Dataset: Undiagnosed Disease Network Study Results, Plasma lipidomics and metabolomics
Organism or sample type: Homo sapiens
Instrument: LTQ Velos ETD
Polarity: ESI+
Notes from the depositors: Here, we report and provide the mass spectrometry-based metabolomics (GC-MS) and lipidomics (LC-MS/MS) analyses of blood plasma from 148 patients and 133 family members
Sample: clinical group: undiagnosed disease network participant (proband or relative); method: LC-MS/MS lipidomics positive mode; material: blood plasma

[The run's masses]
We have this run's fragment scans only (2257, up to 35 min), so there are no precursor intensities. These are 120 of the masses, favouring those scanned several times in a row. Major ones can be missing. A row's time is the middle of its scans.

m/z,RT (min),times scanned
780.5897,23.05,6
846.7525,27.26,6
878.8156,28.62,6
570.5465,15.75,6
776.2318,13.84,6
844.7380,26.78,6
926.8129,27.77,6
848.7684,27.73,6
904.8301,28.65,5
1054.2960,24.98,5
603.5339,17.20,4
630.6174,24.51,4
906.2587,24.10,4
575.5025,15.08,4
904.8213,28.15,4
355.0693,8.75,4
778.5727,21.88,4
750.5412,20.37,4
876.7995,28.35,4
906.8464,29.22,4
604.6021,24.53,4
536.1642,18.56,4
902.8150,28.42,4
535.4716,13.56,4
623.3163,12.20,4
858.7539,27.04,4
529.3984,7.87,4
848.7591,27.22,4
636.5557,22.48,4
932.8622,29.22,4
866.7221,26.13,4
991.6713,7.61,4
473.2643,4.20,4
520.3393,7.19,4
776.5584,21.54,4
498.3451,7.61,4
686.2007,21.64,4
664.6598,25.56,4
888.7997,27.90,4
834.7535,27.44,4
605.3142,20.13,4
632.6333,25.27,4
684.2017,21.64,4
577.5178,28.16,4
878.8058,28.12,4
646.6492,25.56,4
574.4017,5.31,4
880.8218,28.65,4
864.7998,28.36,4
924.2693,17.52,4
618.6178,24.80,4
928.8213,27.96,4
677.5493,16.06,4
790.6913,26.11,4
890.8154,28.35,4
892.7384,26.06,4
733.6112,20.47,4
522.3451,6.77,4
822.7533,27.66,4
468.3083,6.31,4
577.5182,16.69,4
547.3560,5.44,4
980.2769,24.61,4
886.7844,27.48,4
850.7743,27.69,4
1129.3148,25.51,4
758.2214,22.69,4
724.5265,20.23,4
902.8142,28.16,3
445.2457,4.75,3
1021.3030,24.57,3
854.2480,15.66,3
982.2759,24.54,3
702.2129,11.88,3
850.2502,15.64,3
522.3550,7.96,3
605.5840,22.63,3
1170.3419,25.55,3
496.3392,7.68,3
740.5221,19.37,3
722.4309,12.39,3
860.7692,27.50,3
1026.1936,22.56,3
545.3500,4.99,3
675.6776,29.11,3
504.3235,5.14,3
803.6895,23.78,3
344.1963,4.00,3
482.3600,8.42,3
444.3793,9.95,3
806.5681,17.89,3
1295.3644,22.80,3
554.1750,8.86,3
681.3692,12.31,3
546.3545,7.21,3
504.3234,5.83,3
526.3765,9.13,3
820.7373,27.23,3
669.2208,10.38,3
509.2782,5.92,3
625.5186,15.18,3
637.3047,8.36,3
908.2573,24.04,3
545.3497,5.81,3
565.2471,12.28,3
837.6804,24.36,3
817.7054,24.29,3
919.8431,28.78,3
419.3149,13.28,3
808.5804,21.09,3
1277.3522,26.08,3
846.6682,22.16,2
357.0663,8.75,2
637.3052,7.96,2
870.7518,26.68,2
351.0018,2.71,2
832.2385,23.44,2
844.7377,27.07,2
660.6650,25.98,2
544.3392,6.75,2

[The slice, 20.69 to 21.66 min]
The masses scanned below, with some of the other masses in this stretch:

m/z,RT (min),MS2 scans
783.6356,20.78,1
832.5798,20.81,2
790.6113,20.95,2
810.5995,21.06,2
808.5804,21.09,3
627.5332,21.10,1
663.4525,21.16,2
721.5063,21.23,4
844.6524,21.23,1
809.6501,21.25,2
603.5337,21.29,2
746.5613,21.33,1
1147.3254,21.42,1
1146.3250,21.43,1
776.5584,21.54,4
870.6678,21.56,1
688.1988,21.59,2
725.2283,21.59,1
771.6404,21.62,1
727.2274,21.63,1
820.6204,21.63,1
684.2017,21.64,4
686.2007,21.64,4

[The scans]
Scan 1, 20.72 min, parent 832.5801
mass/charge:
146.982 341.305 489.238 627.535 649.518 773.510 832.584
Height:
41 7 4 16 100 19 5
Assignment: Tentatively the lipid PC 38:4 (C46H84NO8P, [M+Na]+). Estimated probability 0.50.
Peak assignments: 146.982 C2H5NaO4P+; 341.305 C21H41O3+; 627.535 C41H71O4+; 773.510 C43H75NaO8P+ (C3H9N lost); 832.584 C46H84NNaO8P+ (precursor)

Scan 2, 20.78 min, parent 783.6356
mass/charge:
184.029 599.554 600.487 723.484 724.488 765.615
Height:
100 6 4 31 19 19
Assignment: Likely formula C45H87N2O6P ([M+H]+, ion C45H88N2O6P+). This scan alone may not settle the call. Estimated probability 0.83.
Peak assignments: 184.029 C8H9O3P+•

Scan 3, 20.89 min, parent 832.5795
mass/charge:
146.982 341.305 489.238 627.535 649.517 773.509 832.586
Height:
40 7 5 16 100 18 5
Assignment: Tentatively the lipid PC 38:4 (C46H84NO8P, [M+Na]+). Estimated probability 0.50.
Peak assignments: 146.982 C2H5NaO4P+; 341.305 C21H41O3+; 489.238 C25H39NaO6P+; 627.535 C41H71O4+; 773.509 C43H75NaO8P+ (C3H9N lost); 832.586 C46H84NNaO8P+ (precursor)

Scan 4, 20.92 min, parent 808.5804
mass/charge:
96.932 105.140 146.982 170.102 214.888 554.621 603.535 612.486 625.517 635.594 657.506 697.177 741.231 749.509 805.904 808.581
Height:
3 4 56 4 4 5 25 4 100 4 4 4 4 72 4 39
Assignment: Ion formula probably C44H84NNaO8P+. Estimated probability 0.64. Class: Glycerophospholipids.
Peak assignments: 146.982 C2H5NaO4P+; 603.535 C39H71O4+; 635.594 C39H80NaO4+; 749.509 C41H75NaO8P+ (C3H9N lost); 808.581 C44H84NNaO8P+ (precursor)

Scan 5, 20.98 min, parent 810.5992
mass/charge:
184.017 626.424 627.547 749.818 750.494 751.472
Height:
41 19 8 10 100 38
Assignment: Ion formula probably C46H85NO8P+. Much of the strong signal is not assigned to this ion.

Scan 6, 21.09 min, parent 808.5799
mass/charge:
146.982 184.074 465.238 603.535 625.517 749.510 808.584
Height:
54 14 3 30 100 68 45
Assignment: Ion formula probably C44H84NNaO8P+. Estimated probability 0.64. Class: Glycerophospholipids.
Peak assignments: 146.982 C2H5NaO4P+; 603.535 C39H71O4+; 749.510 C41H75NaO8P+ (C3H9N lost); 808.584 C44H84NNaO8P+ (precursor)

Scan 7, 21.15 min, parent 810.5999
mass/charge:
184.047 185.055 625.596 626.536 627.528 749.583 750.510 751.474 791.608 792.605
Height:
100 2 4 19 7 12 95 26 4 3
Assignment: Ion formula probably C46H85NO8P+. This scan alone may not settle the call.

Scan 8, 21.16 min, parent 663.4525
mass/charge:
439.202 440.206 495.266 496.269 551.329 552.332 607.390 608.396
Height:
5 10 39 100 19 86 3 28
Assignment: Likely Tris(2,4-di-tert-butylphenyl)phosphate, CC(C)(C)c1ccc(OP(=O)(Oc2ccc(C(C)(C)C)cc2C(C)(C)C)Oc2ccc(C(C)(C)C)cc2C(C)(C)C)c(C(C)(C)C)c1 (C42H63O4P, [M+H]+).

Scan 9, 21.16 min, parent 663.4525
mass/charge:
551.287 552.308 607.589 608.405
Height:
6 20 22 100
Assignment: Composition C42H64O4P+; not identified further. This scan alone may not settle the call.

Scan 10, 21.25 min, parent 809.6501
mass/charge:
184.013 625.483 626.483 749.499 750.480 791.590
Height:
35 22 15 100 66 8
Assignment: Ion formula probably C47H90N2O6P+. This scan alone may not settle the call. Much of the strong signal is not assigned to this ion.

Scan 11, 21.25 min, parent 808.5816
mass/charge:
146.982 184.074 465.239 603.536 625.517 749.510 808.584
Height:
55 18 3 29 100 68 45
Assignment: Ion formula probably C44H84NNaO8P+. Estimated probability 0.64. Class: Glycerophospholipids.
Peak assignments: 146.982 C2H5NaO4P+; 603.536 C39H71O4+; 749.510 C41H75NaO8P+ (C3H9N lost); 808.584 C44H84NNaO8P+ (precursor)

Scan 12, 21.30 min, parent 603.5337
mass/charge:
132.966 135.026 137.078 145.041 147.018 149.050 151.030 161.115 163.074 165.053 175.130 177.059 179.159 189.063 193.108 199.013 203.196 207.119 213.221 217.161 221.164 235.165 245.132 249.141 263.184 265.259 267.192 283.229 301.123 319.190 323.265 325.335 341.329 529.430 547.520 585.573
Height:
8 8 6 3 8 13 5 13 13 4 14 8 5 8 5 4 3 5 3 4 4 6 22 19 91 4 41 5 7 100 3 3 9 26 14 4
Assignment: Ion formula probably C39H71O4+. Much of the strong signal is not assigned to this ion.

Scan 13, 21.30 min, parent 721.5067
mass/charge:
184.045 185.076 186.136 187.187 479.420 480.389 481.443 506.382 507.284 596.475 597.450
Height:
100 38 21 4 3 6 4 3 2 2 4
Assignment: Ion formula probably C38H73O12+. This scan alone may not settle the call. Much of the strong signal is not assigned to this ion.

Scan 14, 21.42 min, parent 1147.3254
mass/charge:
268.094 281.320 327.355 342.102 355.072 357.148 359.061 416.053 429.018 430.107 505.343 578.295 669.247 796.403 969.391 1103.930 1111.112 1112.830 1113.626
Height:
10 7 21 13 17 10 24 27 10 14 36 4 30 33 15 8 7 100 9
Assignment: Ion formula probably C54H60NaO26+. Estimated probability 0.56.
Peak assignments: 268.094 C13H16O6+•; 281.320 C20H41+; 342.102 C24H15NaO+•; 357.148 C24H21O3+; 359.061 C14H15O11+; 416.053 C23H12O8+•; 430.107 C16H23NaO12+•; 505.343 C35H46NaO+

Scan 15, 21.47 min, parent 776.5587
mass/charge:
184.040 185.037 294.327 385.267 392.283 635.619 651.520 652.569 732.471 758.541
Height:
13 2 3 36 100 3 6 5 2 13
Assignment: Ion formula probably C45H79NO7P+. This scan alone may not settle the call. Estimated probability 0.87.
Peak assignments: 184.040 C11H6NO2+

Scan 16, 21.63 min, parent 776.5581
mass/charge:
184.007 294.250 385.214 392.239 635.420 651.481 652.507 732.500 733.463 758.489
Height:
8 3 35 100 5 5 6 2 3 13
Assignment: Composition C45H79NO7P+; not identified further. This scan alone may not settle the call.

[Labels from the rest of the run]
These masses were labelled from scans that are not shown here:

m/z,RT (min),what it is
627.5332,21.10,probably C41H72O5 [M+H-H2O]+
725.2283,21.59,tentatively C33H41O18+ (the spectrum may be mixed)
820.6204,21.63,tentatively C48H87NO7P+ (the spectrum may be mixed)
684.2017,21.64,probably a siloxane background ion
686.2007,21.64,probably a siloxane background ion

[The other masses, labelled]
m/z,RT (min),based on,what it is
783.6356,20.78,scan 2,probably C45H87N2O6P [M+H]+
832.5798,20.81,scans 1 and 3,"tentatively PC 38:4, C46H84NO8P [M+Na]+"
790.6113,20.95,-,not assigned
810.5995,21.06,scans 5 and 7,tentatively C46H85NO8P+ (the spectrum may be mixed)
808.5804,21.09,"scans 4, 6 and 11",tentatively C44H84NNaO8P+
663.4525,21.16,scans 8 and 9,"likely Tris(2,4-di-tert-butylphenyl)phosphate, C42H63O4P [M+H]+, usually a lab contaminant"
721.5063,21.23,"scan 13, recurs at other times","tentatively C38H73O12+ (the spectrum may be mixed) (perhaps background, or a peak's tail)"
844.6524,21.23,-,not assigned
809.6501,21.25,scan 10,tentatively C47H90N2O6P+ (the spectrum may be mixed)
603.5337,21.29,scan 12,tentatively C39H71O4+ (the spectrum may be mixed)
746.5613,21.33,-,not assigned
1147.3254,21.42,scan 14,tentatively C54H60NaO26+
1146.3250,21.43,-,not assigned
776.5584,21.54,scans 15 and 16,tentatively C45H79NO7P+
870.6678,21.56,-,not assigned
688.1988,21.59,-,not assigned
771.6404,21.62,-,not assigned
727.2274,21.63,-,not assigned